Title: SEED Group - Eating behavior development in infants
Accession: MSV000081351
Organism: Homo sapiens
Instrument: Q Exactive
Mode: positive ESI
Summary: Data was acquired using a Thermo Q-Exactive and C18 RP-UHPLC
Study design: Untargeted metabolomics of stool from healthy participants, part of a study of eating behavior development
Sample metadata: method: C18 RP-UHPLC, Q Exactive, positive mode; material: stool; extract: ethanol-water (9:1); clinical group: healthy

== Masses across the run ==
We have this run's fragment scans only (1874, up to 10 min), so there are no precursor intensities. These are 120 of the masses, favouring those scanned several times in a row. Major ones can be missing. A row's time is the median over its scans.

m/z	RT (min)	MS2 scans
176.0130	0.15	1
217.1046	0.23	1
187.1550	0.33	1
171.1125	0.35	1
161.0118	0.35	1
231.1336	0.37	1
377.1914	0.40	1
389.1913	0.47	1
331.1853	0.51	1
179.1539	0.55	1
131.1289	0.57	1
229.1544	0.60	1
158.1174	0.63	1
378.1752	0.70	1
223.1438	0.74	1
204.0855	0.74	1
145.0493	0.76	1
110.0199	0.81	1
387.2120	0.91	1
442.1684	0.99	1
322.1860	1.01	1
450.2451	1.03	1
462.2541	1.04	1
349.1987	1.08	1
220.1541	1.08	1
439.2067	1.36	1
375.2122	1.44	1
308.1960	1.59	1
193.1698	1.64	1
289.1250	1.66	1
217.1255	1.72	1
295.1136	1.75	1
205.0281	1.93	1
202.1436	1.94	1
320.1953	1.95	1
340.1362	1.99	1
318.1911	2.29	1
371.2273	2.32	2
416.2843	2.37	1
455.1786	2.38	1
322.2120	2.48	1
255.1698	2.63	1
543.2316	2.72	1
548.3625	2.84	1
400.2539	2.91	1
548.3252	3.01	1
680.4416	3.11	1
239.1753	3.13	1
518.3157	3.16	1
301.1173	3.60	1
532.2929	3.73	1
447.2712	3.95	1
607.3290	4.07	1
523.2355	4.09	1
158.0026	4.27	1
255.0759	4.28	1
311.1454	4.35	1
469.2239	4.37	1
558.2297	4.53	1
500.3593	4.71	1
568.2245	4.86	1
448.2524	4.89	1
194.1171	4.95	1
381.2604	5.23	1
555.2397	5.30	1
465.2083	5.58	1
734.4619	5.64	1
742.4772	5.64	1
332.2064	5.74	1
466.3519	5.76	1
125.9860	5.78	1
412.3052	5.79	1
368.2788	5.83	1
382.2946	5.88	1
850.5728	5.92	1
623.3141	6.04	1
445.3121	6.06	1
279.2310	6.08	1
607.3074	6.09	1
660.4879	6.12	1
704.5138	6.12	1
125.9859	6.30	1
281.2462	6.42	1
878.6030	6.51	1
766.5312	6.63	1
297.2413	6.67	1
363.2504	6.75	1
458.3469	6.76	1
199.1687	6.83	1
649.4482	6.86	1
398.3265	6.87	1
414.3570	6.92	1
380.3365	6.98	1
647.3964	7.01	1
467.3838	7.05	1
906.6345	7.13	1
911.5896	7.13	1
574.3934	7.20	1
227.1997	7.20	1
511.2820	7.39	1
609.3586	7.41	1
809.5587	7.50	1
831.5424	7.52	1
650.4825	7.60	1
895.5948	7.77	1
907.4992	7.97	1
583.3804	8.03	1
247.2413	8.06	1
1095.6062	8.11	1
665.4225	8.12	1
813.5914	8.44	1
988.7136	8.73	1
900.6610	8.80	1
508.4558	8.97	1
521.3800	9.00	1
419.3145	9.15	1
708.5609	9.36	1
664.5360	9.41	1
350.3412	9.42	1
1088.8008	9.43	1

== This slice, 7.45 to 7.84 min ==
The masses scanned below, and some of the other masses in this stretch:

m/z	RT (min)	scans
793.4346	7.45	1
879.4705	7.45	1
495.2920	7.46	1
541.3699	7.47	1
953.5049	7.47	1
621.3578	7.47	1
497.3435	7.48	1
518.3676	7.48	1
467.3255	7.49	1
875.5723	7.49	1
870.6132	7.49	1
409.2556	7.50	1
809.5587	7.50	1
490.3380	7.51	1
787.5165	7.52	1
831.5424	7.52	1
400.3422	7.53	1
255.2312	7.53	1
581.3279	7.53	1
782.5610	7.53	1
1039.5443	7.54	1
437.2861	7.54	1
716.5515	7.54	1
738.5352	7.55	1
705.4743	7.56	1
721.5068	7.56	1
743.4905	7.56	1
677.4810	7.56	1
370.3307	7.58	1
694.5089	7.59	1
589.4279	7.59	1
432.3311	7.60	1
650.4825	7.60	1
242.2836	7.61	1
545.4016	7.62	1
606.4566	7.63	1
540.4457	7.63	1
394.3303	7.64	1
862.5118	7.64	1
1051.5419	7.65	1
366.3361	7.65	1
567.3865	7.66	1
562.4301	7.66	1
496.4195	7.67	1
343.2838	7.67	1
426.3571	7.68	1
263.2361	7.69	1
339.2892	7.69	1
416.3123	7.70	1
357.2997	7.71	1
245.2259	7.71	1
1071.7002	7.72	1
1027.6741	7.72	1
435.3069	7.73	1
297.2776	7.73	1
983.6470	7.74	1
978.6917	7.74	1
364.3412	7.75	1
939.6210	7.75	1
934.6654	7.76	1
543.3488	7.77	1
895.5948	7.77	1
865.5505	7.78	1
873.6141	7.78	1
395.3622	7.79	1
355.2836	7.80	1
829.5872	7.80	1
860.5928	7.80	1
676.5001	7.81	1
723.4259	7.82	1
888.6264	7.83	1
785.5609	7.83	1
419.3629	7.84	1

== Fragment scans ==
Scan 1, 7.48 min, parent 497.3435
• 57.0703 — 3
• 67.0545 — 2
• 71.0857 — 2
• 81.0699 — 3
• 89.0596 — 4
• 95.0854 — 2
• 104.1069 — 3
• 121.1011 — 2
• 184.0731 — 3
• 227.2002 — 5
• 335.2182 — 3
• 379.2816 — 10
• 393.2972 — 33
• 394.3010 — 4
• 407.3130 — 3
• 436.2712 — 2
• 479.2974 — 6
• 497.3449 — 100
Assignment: Tentative composition C26H50NaO7+.
Peak assignments: 57.0703 C4H9+ | 67.0545 C5H7+ | 71.0857 C5H11+ | 81.0699 C6H9+ | 95.0854 C7H11+ | 121.1011 C9H13+ | 227.2002 C14H27O2+ | 335.2182 C18H32NaO4+ | 497.3449 C26H50NaO7+ (precursor)

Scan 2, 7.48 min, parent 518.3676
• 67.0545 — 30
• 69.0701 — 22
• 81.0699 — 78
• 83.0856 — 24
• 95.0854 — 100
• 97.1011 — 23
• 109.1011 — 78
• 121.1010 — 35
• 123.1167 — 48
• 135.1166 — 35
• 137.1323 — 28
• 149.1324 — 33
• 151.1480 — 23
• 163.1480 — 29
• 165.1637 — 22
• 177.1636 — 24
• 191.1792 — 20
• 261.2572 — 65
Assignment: Likely formula C27H48O8 ([M+NH4]+, ion C27H52NO8+). Likely class: Carboxylic acids and derivatives.
Peak assignments: 67.0545 C5H7+ | 69.0701 C5H9+ | 81.0699 C6H9+ | 83.0856 C6H11+ | 95.0854 C7H11+ | 97.1011 C7H13+ | 109.1011 C8H13+ | 121.1010 C9H13+ | 123.1167 C9H15+ | 135.1166 C10H15+ | 137.1323 C10H17+ | 149.1324 C11H17+ | 151.1480 C11H19+ | 163.1480 C12H19+ | 165.1637 C12H21+ | 177.1636 C13H21+ | 191.1792 C14H23+ | 261.2572 C19H33+

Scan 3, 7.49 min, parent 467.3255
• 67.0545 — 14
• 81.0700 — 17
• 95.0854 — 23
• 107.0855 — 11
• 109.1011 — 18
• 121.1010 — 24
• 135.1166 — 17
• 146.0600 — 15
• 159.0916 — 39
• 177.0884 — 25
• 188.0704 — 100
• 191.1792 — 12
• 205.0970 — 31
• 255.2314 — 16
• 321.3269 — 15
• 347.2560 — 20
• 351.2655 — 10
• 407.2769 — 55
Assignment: A weak lead: FA 18:2 amide of tryptophan, C29H42N2O3, [M+H]+.
Peak assignments: 67.0545 C5H7+ | 81.0700 C6H9+ | 95.0854 C7H11+ | 107.0855 C8H11+ | 109.1011 C8H13+ | 121.1010 C9H13+ | 135.1166 C10H15+ | 146.0600 C9H8NO+ | 159.0916 C10H11N2+ | 188.0704 C11H10NO2+ | 191.1792 C14H23+ | 205.0970 C11H13N2O2+ | 255.2314 C16H31O2+ | 347.2560 C22H35O3+ | 351.2655 C20H35N2O3+

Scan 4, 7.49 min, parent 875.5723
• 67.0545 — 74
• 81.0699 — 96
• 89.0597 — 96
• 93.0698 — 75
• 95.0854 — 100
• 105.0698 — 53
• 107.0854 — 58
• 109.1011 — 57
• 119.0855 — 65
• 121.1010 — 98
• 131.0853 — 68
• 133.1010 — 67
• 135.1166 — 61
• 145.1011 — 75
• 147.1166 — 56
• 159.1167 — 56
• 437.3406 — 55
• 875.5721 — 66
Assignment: By mass alone: 159.1167 C12H15+, 147.1166 C11H15+, 145.1011 C11H13+, 135.1166 C10H15+, 131.0853 C10H11+, 121.1010 C9H13+, 119.0855 C9H11+, 109.1011 C8H13+, 107.0854 C8H11+, 105.0698 C8H9+, 95.0854 C7H11+, 93.0698 C7H9+, 89.0597 C4H9O2+, 81.0699 C6H9+, 67.0545 C5H7+. Often a marker: 89.0597 (polyethylene glycol unit); isomers are possible.

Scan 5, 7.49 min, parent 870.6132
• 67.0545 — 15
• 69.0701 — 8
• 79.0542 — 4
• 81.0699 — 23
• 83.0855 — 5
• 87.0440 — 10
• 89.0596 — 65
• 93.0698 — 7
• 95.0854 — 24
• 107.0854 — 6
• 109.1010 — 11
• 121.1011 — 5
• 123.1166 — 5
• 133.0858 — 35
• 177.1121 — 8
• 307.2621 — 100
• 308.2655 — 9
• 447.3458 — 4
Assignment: Tentative composition C44H88NO15+.
Peak assignments: 67.0545 C5H7+ | 69.0701 C5H9+ | 79.0542 C6H7+ | 81.0699 C6H9+ | 83.0855 C6H11+ | 87.0440 C4H7O2+ | 89.0596 C4H9O2+ | 93.0698 C7H9+ | 95.0854 C7H11+ | 107.0854 C8H11+ | 109.1010 C8H13+ | 121.1011 C9H13+ | 123.1166 C9H15+ | 177.1121 C8H17O4+ | 307.2621 C20H35O2+
Ranked candidates for C44H84O15 [M+NH4]+: CCCCCC=CCC=CCCCCCCCC(=O)OCCOCCOCCOCCOCCOCCOCCOCCOCCOCCOCCOCCOCCO (in silico) 14% | something else 86%

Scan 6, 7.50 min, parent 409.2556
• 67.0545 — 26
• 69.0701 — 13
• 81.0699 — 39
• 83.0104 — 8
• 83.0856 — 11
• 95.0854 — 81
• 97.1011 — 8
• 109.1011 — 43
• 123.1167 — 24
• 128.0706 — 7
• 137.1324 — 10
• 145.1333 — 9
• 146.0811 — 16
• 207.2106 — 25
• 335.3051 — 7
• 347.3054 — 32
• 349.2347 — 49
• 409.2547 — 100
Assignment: Likely formula C21H38O6 ([M+Na]+, ion C21H38NaO6+).
Peak assignments: 67.0545 C5H7+ | 69.0701 C5H9+ | 81.0699 C6H9+ | 83.0104 C2H4NaO2+ | 83.0856 C6H11+ | 95.0854 C7H11+ | 97.1011 C7H13+ | 109.1011 C8H13+ | 123.1167 C9H15+ | 137.1324 C10H17+ | 207.2106 C15H27+ | 349.2347 C19H34NaO4+ loss of C2H4O2 | 409.2547 C21H38NaO6+ (precursor)
Ranked candidates for C21H38O6 [M+Na]+: (2,3-diacetyloxy-4-methyltetradecyl) acetate, CCCCCCCCCCC(C)C(OC(C)=O)C(COC(C)=O)OC(C)=O 5% | (6,10-diacetyloxy-3,7,11-trimethyldodecyl) acetate, CC(=O)OCCC(C)CCC(OC(C)=O)C(C)CCC(OC(C)=O)C(C)C 5% | CCCCCCCCCCCCC(OC(C)=O)C(COC(C)=O)OC(C)=O (in silico) 4% | something else 86%

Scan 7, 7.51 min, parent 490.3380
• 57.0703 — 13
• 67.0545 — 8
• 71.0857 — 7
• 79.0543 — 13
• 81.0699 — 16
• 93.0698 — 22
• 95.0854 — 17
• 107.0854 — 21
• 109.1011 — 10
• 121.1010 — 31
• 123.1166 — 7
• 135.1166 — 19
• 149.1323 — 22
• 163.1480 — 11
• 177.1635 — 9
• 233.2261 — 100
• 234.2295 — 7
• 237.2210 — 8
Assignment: Likely formula C25H44O8 ([M+NH4]+, ion C25H48NO8+). Likely class: Carboxylic acids and derivatives.
Peak assignments: 57.0703 C4H9+ | 67.0545 C5H7+ | 71.0857 C5H11+ | 79.0543 C6H7+ | 81.0699 C6H9+ | 93.0698 C7H9+ | 95.0854 C7H11+ | 107.0854 C8H11+ | 109.1011 C8H13+ | 121.1010 C9H13+ | 123.1166 C9H15+ | 135.1166 C10H15+ | 149.1323 C11H17+ | 163.1480 C12H19+ | 177.1635 C13H21+ | 233.2261 C17H29+ | 237.2210 C16H29O+

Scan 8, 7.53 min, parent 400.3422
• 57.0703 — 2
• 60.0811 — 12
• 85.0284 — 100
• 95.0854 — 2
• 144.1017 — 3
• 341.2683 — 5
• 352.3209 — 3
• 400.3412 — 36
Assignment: Composition C23H46NO4+; not identified further.
Peak assignments: 60.0811 C3H10N+ | 85.0284 C4H5O2+ | 341.2683 C20H37O4+ loss of C3H9N | 400.3412 C23H46NO4+ (precursor)

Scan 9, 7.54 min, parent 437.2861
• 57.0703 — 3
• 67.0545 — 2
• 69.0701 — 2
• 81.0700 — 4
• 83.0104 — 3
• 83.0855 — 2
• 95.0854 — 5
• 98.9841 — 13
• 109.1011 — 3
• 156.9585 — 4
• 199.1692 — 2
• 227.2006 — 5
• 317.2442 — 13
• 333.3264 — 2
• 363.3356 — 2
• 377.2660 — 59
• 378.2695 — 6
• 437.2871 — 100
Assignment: Likely formula C23H42O6 ([M+Na]+, ion C23H42NaO6+). Likely class: Fatty Acyls.
Peak assignments: 57.0703 C4H9+ | 81.0700 C6H9+ | 83.0104 C2H4NaO2+ | 95.0854 C7H11+ | 109.1011 C8H13+ | 227.2006 C14H27O2+ | 317.2442 C19H34NaO2+ | 377.2660 C21H38NaO4+ loss of C2H4O2 | 437.2871 C23H42NaO6+ (precursor)
Ranked candidates for C23H42O6 [M+Na]+: methyl 9,10-diacetyloxyoctadecanoate, CCCCCCCCC(OC(C)=O)C(CCCCCCCC(=O)OC)OC(C)=O 26% | methyl 9,13-diacetyloxyoctadecanoate, CCCCCC(CCCC(CCCCCCCC(=O)OC)OC(C)=O)OC(C)=O 4% | something else 70%

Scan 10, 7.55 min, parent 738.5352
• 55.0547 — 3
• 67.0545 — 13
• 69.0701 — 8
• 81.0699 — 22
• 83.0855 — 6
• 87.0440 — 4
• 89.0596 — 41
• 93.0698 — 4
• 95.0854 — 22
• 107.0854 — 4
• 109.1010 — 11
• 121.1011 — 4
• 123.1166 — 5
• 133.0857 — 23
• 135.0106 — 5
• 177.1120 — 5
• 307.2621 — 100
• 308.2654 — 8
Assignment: Composition C36H77NNaO12+; not identified further. This ion alone may not settle the call.
Peak assignments: 67.0545 C5H7+ | 69.0701 C5H9+ | 81.0699 C6H9+ | 83.0855 C6H11+ | 89.0596 C4H9O2+ | 95.0854 C7H11+ | 107.0854 C8H11+ | 109.1010 C8H13+ | 123.1166 C9H15+ | 177.1120 C8H17O4+

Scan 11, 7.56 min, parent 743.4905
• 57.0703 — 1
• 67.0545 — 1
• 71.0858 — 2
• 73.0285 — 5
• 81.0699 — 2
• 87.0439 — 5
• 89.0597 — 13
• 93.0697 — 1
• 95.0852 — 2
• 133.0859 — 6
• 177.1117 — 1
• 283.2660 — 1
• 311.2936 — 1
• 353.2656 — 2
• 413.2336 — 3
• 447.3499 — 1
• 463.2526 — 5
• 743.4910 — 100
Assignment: Tentatively CCCCCC=CCC=CCCCCCCCC(=O)OCCOCCOCCOCCOCCOCCOCCOCCOCCOCCO or a related isomer (C38H72O12, [M+Na]+). This ion alone may not settle the call.
Peak assignments: 57.0703 C4H9+ | 67.0545 C5H7+ | 71.0858 C5H11+ | 73.0285 C3H5O2+ | 81.0699 C6H9+ | 87.0439 C4H7O2+ | 89.0597 C4H9O2+ | 93.0697 C7H9+ | 95.0852 C7H11+ | 177.1117 C8H17O4+ | 311.2936 C20H39O2+ | 353.2656 C19H38NaO4+ | 743.4910 C38H72NaO12+ (precursor)

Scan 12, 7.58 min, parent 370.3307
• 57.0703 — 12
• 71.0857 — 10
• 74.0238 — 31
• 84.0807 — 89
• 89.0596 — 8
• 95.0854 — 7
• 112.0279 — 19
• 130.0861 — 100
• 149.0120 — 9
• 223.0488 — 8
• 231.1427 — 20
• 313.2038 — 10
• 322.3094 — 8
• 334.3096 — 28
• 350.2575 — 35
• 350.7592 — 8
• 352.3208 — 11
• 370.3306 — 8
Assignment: Composition C22H44NO3+; not identified further.
Peak assignments: 57.0703 C4H9+ | 71.0857 C5H11+ | 74.0238 C2H4NO2+ | 84.0807 C5H10N+ | 95.0854 C7H11+ | 130.0861 C6H12NO2+ | 322.3094 C21H40NO+ loss of CH4O2 | 334.3096 C22H40NO+ loss of 2 H2O | 352.3208 C22H42NO2+ loss of H2O | 370.3306 C22H44NO3+ (precursor)

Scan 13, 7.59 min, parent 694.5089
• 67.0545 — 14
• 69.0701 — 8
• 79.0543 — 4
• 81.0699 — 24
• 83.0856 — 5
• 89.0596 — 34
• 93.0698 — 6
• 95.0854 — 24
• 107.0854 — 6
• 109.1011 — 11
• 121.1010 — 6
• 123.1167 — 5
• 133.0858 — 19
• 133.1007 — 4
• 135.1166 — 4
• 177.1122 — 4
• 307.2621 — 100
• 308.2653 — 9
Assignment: Likely formula C36H68O11 ([M+NH4]+, ion C36H72NO11+). Likely class: Fatty Acyls.
Peak assignments: 67.0545 C5H7+ | 69.0701 C5H9+ | 81.0699 C6H9+ | 83.0856 C6H11+ | 89.0596 C4H9O2+ | 93.0698 C7H9+ | 95.0854 C7H11+ | 107.0854 C8H11+ | 109.1011 C8H13+ | 121.1010 C9H13+ | 123.1167 C9H15+ | 177.1122 C8H17O4+ | 307.2621 C20H35O2+
Ranked candidates for C36H68O11 [M+NH4]+: CCCCCC=CCC=CCCCCCCCC(=O)OCCOCCOCCOCCOCCOCCOCCOCCOCCO (in silico) 22% | something else 78%

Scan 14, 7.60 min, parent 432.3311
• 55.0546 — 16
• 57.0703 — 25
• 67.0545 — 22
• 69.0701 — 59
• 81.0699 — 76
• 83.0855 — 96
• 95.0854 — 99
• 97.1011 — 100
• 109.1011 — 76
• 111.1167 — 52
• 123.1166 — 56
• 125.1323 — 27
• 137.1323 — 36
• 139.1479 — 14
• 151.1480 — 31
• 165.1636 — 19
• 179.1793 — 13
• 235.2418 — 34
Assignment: Comes out with scan 9, and together they fit one molecule, C23H42O6, as [M+Na]+ there and [M+NH4]+ here. So this ion is probably C23H46NO6+.
Peak assignments: 55.0546 C4H7+ | 57.0703 C4H9+ | 67.0545 C5H7+ | 69.0701 C5H9+ | 81.0699 C6H9+ | 83.0855 C6H11+ | 95.0854 C7H11+ | 97.1011 C7H13+ | 109.1011 C8H13+ | 111.1167 C8H15+ | 123.1166 C9H15+ | 125.1323 C9H17+ | 137.1323 C10H17+ | 139.1479 C10H19+ | 151.1480 C11H19+ | 165.1636 C12H21+ | 179.1793 C13H23+ | 235.2418 C17H31+

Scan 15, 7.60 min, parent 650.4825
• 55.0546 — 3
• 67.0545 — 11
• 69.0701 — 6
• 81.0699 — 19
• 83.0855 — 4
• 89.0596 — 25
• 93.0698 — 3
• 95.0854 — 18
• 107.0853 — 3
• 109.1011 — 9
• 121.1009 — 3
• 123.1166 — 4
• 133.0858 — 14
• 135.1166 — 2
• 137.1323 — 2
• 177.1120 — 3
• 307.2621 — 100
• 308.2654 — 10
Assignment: Likely formula C34H64O10 ([M+NH4]+, ion C34H68NO10+). Likely class: Fatty Acyls.
Peak assignments: 67.0545 C5H7+ | 69.0701 C5H9+ | 81.0699 C6H9+ | 95.0854 C7H11+ | 109.1011 C8H13+ | 307.2621 C20H35O2+
Ranked candidates for C34H64O10 [M+NH4]+: CCCCCC=CCC=CCCCCCCCC(=O)OCCOCCOCCOCCOCCOCCOCCOCCO (in silico) 19% | something else 81%

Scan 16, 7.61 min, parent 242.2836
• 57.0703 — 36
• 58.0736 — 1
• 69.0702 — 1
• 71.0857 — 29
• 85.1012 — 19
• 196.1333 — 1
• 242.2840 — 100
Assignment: Composition C16H36N+; not identified further. Likely class: Organonitrogen compounds.
Peak assignments: 57.0703 C4H9+ | 71.0857 C5H11+ | 85.1012 C6H13+ | 242.2840 C16H36N+ (precursor)

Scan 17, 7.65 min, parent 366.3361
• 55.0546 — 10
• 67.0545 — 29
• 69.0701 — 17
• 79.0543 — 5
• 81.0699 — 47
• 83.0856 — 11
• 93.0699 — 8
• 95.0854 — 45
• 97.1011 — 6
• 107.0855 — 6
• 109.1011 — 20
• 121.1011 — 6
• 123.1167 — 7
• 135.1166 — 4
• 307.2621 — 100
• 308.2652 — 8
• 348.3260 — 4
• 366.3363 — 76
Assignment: A weak lead: FA 18:2 ester of choline, C23H44NO2, [M]+.
Peak assignments: 55.0546 C4H7+ | 67.0545 C5H7+ | 69.0701 C5H9+ | 79.0543 C6H7+ | 81.0699 C6H9+ | 83.0856 C6H11+ | 93.0699 C7H9+ | 95.0854 C7H11+ | 97.1011 C7H13+ | 107.0855 C8H11+ | 109.1011 C8H13+ | 121.1011 C9H13+ | 123.1167 C9H15+ | 135.1166 C10H15+ | 307.2621 C20H35O2+ loss of C3H9N | 348.3260 C23H42NO+ loss of H2O | 366.3363 C23H44NO2+ (precursor)

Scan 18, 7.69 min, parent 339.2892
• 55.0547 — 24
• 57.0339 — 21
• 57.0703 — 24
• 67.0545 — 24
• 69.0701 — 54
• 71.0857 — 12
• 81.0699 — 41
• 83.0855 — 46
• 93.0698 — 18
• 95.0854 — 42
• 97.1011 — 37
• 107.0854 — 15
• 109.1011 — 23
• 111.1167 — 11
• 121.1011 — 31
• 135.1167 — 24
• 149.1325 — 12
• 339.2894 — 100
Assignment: Composition C21H39O3+; not identified further. Likely class: Glycerolipids.
Peak assignments: 55.0547 C4H7+ | 57.0339 C3H5O+ | 57.0703 C4H9+ | 67.0545 C5H7+ | 69.0701 C5H9+ | 71.0857 C5H11+ | 81.0699 C6H9+ | 83.0855 C6H11+ | 93.0698 C7H9+ | 95.0854 C7H11+ | 97.1011 C7H13+ | 107.0854 C8H11+ | 109.1011 C8H13+ | 111.1167 C8H15+ | 121.1011 C9H13+ | 135.1167 C10H15+ | 149.1325 C11H17+ | 339.2894 C21H39O3+ (precursor)

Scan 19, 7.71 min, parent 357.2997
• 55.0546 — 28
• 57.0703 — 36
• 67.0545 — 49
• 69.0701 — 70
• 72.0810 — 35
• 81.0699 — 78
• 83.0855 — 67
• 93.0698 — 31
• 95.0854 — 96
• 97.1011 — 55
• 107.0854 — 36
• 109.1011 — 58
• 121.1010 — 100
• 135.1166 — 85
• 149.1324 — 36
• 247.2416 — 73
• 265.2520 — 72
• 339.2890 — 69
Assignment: [M+H]+ of MG 18:1, C21H40O4.
Peak assignments: 55.0546 C4H7+ | 57.0703 C4H9+ | 67.0545 C5H7+ | 69.0701 C5H9+ | 81.0699 C6H9+ | 83.0855 C6H11+ | 93.0698 C7H9+ | 95.0854 C7H11+ | 97.1011 C7H13+ | 107.0854 C8H11+ | 109.1011 C8H13+ | 121.1010 C9H13+ | 135.1166 C10H15+ | 149.1324 C11H17+ | 247.2416 C18H31+ | 265.2520 C18H33O+ loss of C3H8O3 | 339.2890 C21H39O3+ loss of H2O

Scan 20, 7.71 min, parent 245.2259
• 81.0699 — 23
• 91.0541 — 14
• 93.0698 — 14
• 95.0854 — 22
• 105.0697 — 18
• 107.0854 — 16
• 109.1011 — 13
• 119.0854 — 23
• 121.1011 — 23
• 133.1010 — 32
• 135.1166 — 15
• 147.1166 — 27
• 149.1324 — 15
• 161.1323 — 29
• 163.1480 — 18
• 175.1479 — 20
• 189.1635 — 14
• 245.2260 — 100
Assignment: Neutral losses: C4H8 to 189.1635. By mass alone: 163.1480 C12H19+, 161.1323 C12H17+, 149.1324 C11H17+, 147.1166 C11H15+, 135.1166 C10H15+, 121.1011 C9H13+, 119.0854 C9H11+, 109.1011 C8H13+, 107.0854 C8H11+, 105.0697 C8H9+, 95.0854 C7H11+, 93.0698 C7H9+, 91.0541 C7H7+, 81.0699 C6H9+. Often a marker: 91.0541 (benzyl or tropylium); isomers are possible.

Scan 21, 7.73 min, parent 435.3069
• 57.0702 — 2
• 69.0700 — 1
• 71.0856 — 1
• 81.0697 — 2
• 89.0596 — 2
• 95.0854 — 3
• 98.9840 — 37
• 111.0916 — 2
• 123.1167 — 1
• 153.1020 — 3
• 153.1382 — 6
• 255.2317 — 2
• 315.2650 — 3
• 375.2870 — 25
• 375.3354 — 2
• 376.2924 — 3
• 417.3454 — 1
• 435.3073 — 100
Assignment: Likely formula C24H44O5 ([M+Na]+, ion C24H44NaO5+).
Peak assignments: 57.0702 C4H9+ | 71.0856 C5H11+ | 81.0697 C6H9+ | 95.0854 C7H11+ | 255.2317 C16H31O2+ | 315.2650 C20H36NaO+ | 375.2870 C22H40NaO3+ loss of C2H4O2 | 435.3073 C24H44NaO5+ (precursor)

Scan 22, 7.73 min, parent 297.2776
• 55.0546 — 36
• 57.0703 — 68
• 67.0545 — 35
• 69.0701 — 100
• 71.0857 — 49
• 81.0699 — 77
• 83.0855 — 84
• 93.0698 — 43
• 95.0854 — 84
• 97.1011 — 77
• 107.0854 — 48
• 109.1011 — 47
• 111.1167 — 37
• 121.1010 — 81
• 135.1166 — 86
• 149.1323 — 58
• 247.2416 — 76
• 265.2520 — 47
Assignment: A weak lead: FA 18:1 methyl ester, C19H36O2, [M+H]+.
Peak assignments: 55.0546 C4H7+ | 57.0703 C4H9+ | 67.0545 C5H7+ | 69.0701 C5H9+ | 71.0857 C5H11+ | 81.0699 C6H9+ | 83.0855 C6H11+ | 93.0698 C7H9+ | 95.0854 C7H11+ | 97.1011 C7H13+ | 107.0854 C8H11+ | 109.1011 C8H13+ | 111.1167 C8H15+ | 121.1010 C9H13+ | 135.1166 C10H15+ | 149.1323 C11H17+ | 247.2416 C18H31+ | 265.2520 C18H33O+ loss of CH4O

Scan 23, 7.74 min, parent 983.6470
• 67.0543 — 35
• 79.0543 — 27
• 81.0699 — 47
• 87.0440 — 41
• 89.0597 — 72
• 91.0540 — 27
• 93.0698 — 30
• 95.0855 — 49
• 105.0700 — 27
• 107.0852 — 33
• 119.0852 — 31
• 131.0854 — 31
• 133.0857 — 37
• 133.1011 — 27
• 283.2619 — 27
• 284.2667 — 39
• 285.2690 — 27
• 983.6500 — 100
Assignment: Likely formula C48H96O18 ([M+Na]+, ion C48H96NaO18+). This ion alone may not settle the call.
Peak assignments: 67.0543 C5H7+ | 79.0543 C6H7+ | 81.0699 C6H9+ | 87.0440 C4H7O2+ | 89.0597 C4H9O2+ | 91.0540 C7H7+ | 93.0698 C7H9+ | 95.0855 C7H11+ | 105.0700 C8H9+ | 107.0852 C8H11+ | 119.0852 C9H11+ | 131.0854 C10H11+ | 283.2619 C18H35O2+ | 983.6500 C48H96NaO18+ (precursor)

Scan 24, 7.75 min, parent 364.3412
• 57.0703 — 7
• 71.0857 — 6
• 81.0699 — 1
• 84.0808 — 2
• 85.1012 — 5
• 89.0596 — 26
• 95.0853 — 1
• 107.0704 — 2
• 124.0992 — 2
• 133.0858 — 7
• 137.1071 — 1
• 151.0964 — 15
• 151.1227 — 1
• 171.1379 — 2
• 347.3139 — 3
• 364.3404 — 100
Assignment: Tentatively 2-[2-(2-tetradecoxyethoxy)ethoxy]ethanol, CCCCCCCCCCCCCCOCCOCCOCCO or a related isomer (C20H42O4, [M+NH4]+). Likely class: Organooxygen compounds.
Peak assignments: 57.0703 C4H9+ | 71.0857 C5H11+ | 81.0699 C6H9+ | 85.1012 C6H13+ | 95.0853 C7H11+ | 107.0704 C4H11O3+ | 151.0964 C6H15O4+ | 171.1379 C10H19O2+ | 347.3139 C20H43O4+ loss of NH3 | 364.3404 C20H46NO4+ (precursor)

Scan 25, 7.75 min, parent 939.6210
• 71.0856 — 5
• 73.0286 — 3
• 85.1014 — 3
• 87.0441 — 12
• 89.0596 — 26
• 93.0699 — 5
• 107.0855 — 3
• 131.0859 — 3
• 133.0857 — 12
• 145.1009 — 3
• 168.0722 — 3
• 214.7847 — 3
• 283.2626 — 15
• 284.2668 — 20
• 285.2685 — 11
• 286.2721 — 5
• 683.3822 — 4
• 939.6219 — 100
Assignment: Tentatively CCCCCCCCCCCCCCCC(=O)OCCOCCOCCOCCOCCOCCOCCOCCOCCOCCOCCOCCOCCOCCOCCO or a related isomer (C46H92O17, [M+Na]+). Likely class: Fatty Acyls. This ion alone may not settle the call.
Peak assignments: 71.0856 C5H11+ | 73.0286 C3H5O2+ | 85.1014 C6H13+ | 87.0441 C4H7O2+ | 89.0596 C4H9O2+ | 93.0699 C7H9+ | 107.0855 C8H11+ | 131.0859 C10H11+ | 145.1009 C11H13+ | 283.2626 C18H35O2+ | 683.3822 C30H60NaO15+ | 939.6219 C46H92NaO17+ (precursor)

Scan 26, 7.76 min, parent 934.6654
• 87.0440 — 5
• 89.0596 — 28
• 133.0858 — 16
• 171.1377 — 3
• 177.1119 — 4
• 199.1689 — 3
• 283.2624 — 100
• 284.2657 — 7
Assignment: Comes out with scan 25, and together they fit one molecule, C46H92O17, as [M+Na]+ there and [M+NH4]+ here. [M+NH4]+ of C46H92O17; probably CCCCCCCCCCCCCCCC(=O)OCCOCCOCCOCCOCCOCCOCCOCCOCCOCCOCCOCCOCCOCCOCCO or a near isomer. Likely class: Fatty Acyls.
Peak assignments: 87.0440 C4H7O2+ | 89.0596 C4H9O2+ | 283.2624 C18H35O2+

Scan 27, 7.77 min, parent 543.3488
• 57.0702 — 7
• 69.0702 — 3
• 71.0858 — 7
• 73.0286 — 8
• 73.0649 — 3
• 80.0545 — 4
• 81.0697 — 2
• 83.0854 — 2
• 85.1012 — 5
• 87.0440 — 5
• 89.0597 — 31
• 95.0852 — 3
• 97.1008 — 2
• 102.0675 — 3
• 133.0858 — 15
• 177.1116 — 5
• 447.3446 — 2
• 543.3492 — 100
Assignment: Candidate ion formulas, none certain: C29H51O9+ 0.21. By mass alone: 97.1008 C7H13+, 95.0852 C7H11+, 89.0597 C4H9O2+, 87.0440 C4H7O2+, 85.1012 C6H13+, 83.0854 C6H11+, 81.0697 C6H9+, 73.0649 C4H9O+, 73.0286 C3H5O2+, 71.0858 C5H11+, 69.0702 C5H9+, 57.0702 C4H9+. Often a marker: 89.0597 (polyethylene glycol unit); isomers are possible.

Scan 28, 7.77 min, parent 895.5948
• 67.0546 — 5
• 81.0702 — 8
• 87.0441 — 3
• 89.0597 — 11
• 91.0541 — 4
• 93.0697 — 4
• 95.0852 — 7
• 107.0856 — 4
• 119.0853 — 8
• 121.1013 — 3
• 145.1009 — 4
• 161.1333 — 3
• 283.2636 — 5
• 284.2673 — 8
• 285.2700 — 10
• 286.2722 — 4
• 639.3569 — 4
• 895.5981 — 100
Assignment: Tentatively CCCCCCCCCCCCCCCC(=O)OCCOCCOCCOCCOCCOCCOCCOCCOCCOCCOCCOCCOCCOCCO or a related isomer (C44H88O16, [M+Na]+). This ion alone may not settle the call.
Peak assignments: 67.0546 C5H7+ | 81.0702 C6H9+ | 87.0441 C4H7O2+ | 89.0597 C4H9O2+ | 91.0541 C7H7+ | 93.0697 C7H9+ | 95.0852 C7H11+ | 107.0856 C8H11+ | 119.0853 C9H11+ | 121.1013 C9H13+ | 145.1009 C11H13+ | 283.2636 C18H35O2+ | 639.3569 C28H56NaO14+ | 895.5981 C44H88NaO16+ (precursor)

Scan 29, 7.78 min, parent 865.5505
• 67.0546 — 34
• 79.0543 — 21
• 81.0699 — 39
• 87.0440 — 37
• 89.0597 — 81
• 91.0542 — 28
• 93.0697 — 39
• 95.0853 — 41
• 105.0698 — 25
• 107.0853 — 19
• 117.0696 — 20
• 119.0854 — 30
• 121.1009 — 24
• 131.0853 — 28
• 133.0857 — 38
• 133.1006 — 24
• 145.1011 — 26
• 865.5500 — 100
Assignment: Likely formula C42H82O16 ([M+Na]+, ion C42H82NaO16+). Likely class: Carboxylic acids and derivatives. This ion alone may not settle the call.
Peak assignments: 67.0546 C5H7+ | 79.0543 C6H7+ | 81.0699 C6H9+ | 87.0440 C4H7O2+ | 89.0597 C4H9O2+ | 91.0542 C7H7+ | 93.0697 C7H9+ | 95.0853 C7H11+ | 105.0698 C8H9+ | 107.0853 C8H11+ | 117.0696 C9H9+ | 119.0854 C9H11+ | 121.1009 C9H13+ | 131.0853 C10H11+ | 145.1011 C11H13+ | 865.5500 C42H82NaO16+ (precursor)

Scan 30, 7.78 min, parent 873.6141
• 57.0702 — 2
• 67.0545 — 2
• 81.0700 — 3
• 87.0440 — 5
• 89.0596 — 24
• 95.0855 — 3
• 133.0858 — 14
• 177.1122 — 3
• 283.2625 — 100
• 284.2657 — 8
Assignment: Elutes with scan 28, and the two masses fit one molecule, C44H88O16, as [M+Na]+ there and [M+H]+ here. Tentatively CCCCCCCCCCCCCCCC(=O)OCCOCCOCCOCCOCCOCCOCCOCCOCCOCCOCCOCCOCCOCCO or a related isomer (C44H88O16, [M+H]+).
Peak assignments: 87.0440 C4H7O2+ | 89.0596 C4H9O2+ | 283.2625 C18H35O2+

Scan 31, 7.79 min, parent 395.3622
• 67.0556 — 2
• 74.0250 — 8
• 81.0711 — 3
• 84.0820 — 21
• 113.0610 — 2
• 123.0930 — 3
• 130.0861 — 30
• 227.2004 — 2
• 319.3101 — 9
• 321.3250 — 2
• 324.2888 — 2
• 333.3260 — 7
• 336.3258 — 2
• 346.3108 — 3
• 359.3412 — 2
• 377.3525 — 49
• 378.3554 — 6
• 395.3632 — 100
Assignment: Tentative composition C24H47N2O2+.
Peak assignments: 130.0861 C6H12NO2+ | 227.2004 C14H27O2+ | 319.3101 C21H39N2+ loss of C3H8O2 | 333.3260 C22H41N2+ loss of C2H6O2 | 336.3258 C22H42NO+ loss of C2H5NO | 346.3108 C23H40NO+ | 359.3412 C24H43N2+ loss of 2 H2O | 377.3525 C24H45N2O+ loss of H2O | 395.3632 C24H47N2O2+ (precursor)

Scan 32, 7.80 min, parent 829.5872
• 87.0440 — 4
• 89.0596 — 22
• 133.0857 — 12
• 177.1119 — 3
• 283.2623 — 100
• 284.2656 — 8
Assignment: Tentatively CCCCCCCCCCCCCCCC(=O)OCCOCCOCCOCCOCCOCCOCCOCCOCCOCCOCCOCCOCCO or a related isomer (C42H84O15, [M+H]+).
Peak assignments: 89.0596 C4H9O2+ | 283.2623 C18H35O2+

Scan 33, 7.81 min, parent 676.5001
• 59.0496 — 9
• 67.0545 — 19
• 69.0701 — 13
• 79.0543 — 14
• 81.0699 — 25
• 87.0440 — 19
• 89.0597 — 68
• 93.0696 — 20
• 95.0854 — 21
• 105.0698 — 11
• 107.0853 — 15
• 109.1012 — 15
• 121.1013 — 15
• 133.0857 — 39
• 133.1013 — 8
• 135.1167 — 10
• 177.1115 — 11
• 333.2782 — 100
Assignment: By mass alone: 135.1167 C10H15+, 121.1013 C9H13+, 109.1012 C8H13+, 107.0853 C8H11+, 105.0698 C8H9+, 95.0854 C7H11+, 93.0696 C7H9+, 89.0597 C4H9O2+, 87.0440 C4H7O2+, 81.0699 C6H9+, 79.0543 C6H7+, 69.0701 C5H9+, 67.0545 C5H7+, 59.0496 C3H7O+. Often a marker: 89.0597 (polyethylene glycol unit); isomers are possible.

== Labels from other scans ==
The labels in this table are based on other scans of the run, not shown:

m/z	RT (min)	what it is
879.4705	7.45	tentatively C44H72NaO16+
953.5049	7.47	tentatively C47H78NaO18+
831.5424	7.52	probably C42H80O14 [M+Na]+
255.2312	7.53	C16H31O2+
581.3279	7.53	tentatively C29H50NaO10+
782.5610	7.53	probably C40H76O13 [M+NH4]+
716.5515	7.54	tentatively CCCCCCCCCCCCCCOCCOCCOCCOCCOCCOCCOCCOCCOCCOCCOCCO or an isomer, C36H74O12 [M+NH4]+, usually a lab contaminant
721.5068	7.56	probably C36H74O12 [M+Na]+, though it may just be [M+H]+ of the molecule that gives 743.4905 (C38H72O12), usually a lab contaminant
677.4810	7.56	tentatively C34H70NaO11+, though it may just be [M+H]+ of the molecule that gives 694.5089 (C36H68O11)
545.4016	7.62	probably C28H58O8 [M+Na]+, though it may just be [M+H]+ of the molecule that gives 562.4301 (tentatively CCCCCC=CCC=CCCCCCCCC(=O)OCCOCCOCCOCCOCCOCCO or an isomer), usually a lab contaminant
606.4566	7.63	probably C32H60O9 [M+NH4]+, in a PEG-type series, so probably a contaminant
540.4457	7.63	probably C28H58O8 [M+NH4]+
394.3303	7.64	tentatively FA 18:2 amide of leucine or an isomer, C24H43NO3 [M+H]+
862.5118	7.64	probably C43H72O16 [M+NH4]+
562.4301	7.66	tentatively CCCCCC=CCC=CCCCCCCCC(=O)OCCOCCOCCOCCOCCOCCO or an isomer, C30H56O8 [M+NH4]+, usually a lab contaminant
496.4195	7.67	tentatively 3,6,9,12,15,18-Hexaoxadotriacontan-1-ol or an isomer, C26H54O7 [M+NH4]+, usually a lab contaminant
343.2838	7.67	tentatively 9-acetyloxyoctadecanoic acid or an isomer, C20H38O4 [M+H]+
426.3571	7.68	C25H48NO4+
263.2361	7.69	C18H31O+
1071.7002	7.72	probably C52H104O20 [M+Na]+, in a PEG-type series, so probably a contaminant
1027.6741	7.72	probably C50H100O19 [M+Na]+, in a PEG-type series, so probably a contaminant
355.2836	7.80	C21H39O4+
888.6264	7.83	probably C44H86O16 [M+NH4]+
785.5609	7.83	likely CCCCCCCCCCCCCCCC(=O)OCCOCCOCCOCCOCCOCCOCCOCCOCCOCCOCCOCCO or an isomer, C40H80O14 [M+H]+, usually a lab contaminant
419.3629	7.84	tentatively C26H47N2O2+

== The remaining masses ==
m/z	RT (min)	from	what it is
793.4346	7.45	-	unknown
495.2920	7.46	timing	probably [M+Na]+ of the molecule that gives 490.3380 (C25H44O8)
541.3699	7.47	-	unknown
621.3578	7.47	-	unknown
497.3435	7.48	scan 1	tentatively C26H50NaO7+
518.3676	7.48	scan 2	probably C27H48O8 [M+NH4]+
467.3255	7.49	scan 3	tentatively FA 18:2 amide of tryptophan, C29H42N2O3 [M+H]+
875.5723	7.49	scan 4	unknown
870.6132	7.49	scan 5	tentatively C44H88NO15+
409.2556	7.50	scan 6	probably C21H38O6 [M+Na]+
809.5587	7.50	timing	probably [M+H]+ of the molecule that gives 831.5424 (C42H80O14)
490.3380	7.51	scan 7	probably C25H44O8 [M+NH4]+
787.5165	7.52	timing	probably [M+Na]+ of the molecule that gives 782.5610 (C40H76O13)
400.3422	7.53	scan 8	C23H46NO4+
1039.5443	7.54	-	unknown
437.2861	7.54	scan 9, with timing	probably [M+Na]+ of the molecule that gives 432.3311 (C23H42O6)
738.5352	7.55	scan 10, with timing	probably C36H77NNaO12+, though it may just be [M+NH4]+ of the molecule that gives 743.4905 (C38H72O12), usually a lab contaminant
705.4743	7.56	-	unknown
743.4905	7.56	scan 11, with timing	tentatively CCCCCC=CCC=CCCCCCCCC(=O)OCCOCCOCCOCCOCCOCCOCCOCCOCCOCCO or an isomer, C38H72O12 [M+Na]+, usually a lab contaminant, though it may just be [M+2Na-H]+ of the molecule that gives 716.5515 (C36H74O12), usually a lab contaminant
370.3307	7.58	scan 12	C22H44NO3+
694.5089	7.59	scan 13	probably C36H68O11 [M+NH4]+, in a PEG-type series, so probably a contaminant
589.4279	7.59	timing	probably [M+H]+ of the molecule that gives 606.4566 (C32H60O9), in a PEG-type series, so probably a contaminant
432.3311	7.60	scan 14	probably C23H42O6 [M+NH4]+
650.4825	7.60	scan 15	probably C34H64O10 [M+NH4]+, in a PEG-type series, so probably a contaminant
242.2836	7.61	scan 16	C16H36N+
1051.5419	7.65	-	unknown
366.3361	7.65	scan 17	tentatively FA 18:2 ester of choline, C23H44NO2 [M]+
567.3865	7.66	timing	probably [M+Na]+ of the molecule that gives 562.4301 (tentatively CCCCCC=CCC=CCCCCCCCC(=O)OCCOCCOCCOCCOCCOCCO or an isomer), usually a lab contaminant
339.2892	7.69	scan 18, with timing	probably [M+H-H2O]+ of the molecule that gives 357.2997 (MG 18:1)
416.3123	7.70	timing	probably [M+Na]+ of the molecule that gives 394.3303 (tentatively FA 18:2 amide of leucine or an isomer)
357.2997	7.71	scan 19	MG 18:1, C21H40O4 [M+H]+
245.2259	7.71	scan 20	unknown
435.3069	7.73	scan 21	probably C24H44O5 [M+Na]+
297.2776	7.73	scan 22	tentatively FA 18:1 methyl ester, C19H36O2 [M+H]+
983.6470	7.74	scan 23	probably C48H96O18 [M+Na]+, in a PEG-type series, so probably a contaminant
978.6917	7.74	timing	probably [M+NH4]+ of the molecule that gives 983.6470 (C48H96O18), in a PEG-type series, so probably a contaminant
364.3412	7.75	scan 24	tentatively 2-[2-(2-tetradecoxyethoxy)ethoxy]ethanol or an isomer, C20H42O4 [M+NH4]+, usually a lab contaminant
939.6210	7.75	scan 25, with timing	probably [M+Na]+ of the molecule that gives 934.6654 (C46H92O17), usually a lab contaminant
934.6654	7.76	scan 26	likely CCCCCCCCCCCCCCCC(=O)OCCOCCOCCOCCOCCOCCOCCOCCOCCOCCOCCOCCOCCOCCOCCO or an isomer, C46H92O17 [M+NH4]+, usually a lab contaminant
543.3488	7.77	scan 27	unknown
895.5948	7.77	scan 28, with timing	probably [M+Na]+ of the molecule that gives 873.6141 (C44H88O16), usually a lab contaminant
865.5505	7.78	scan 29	probably C42H82O16 [M+Na]+
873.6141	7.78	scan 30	tentatively CCCCCCCCCCCCCCCC(=O)OCCOCCOCCOCCOCCOCCOCCOCCOCCOCCOCCOCCOCCOCCO or an isomer, C44H88O16 [M+H]+, usually a lab contaminant
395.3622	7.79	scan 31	tentatively C24H47N2O2+
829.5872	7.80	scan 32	tentatively CCCCCCCCCCCCCCCC(=O)OCCOCCOCCOCCOCCOCCOCCOCCOCCOCCOCCOCCOCCO or an isomer, C42H84O15 [M+H]+, usually a lab contaminant
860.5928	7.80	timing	probably [M+NH4]+ of the molecule that gives 865.5505 (C42H82O16)
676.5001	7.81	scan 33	unknown
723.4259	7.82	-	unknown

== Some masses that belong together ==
- At 7.51 min, 2 masses probably come from one molecule, C25H44O8: 490.3380 [M+NH4]+ and 495.2920 [M+Na]+.
- At 7.52 min, 2 masses probably come from one molecule, C42H80O14: 831.5424 [M+Na]+ and 809.5587 [M+H]+.
- At 7.53 min, 2 masses probably come from one molecule, C40H76O13: 782.5610 [M+NH4]+ and 787.5165 [M+Na]+.
- At 7.60 min, 2 masses probably come from one molecule, C23H42O6: 432.3311 [M+NH4]+ and 437.2861 [M+Na]+.
- At 7.63 min, 2 masses probably come from one molecule, C32H60O9, in a PEG-type series, so probably a contaminant: 606.4566 [M+NH4]+ and 589.4279 [M+H]+.
- At 7.64 min, 2 masses probably come from one molecule, tentatively FA 18:2 amide of leucine or an isomer (C24H43NO3): 394.3303 [M+H]+ and 416.3123 [M+Na]+.
- At 7.66 min, 2 masses probably come from one molecule, tentatively CCCCCC=CCC=CCCCCCCCC(=O)OCCOCCOCCOCCOCCOCCO or an isomer (C30H56O8), usually a lab contaminant: 562.4301 [M+NH4]+ and 567.3865 [M+Na]+.
- At 7.71 min, 2 masses probably come from one molecule, MG 18:1 (C21H40O4): 357.2997 [M+H]+ and 339.2892 [M+H-H2O]+.
- At 7.74 min, 2 masses probably come from one molecule, C48H96O18, in a PEG-type series, so probably a contaminant: 983.6470 [M+Na]+ and 978.6917 [M+NH4]+.
- At 7.76 min, 2 masses probably come from one molecule, likely CCCCCCCCCCCCCCCC(=O)OCCOCCOCCOCCOCCOCCOCCOCCOCCOCCOCCOCCOCCOCCOCCO or an isomer (C46H92O17), usually a lab contaminant: 934.6654 [M+NH4]+ and 939.6210 [M+Na]+.
- At 7.78 min, 2 masses probably come from one molecule, C42H82O16: 865.5505 [M+Na]+ and 860.5928 [M+NH4]+.
- At 7.78 min, 2 masses probably come from one molecule, tentatively CCCCCCCCCCCCCCCC(=O)OCCOCCOCCOCCOCCOCCOCCOCCOCCOCCOCCOCCOCCOCCO or an isomer (C44H88O16), usually a lab contaminant: 873.6141 [M+H]+ and 895.5948 [M+Na]+.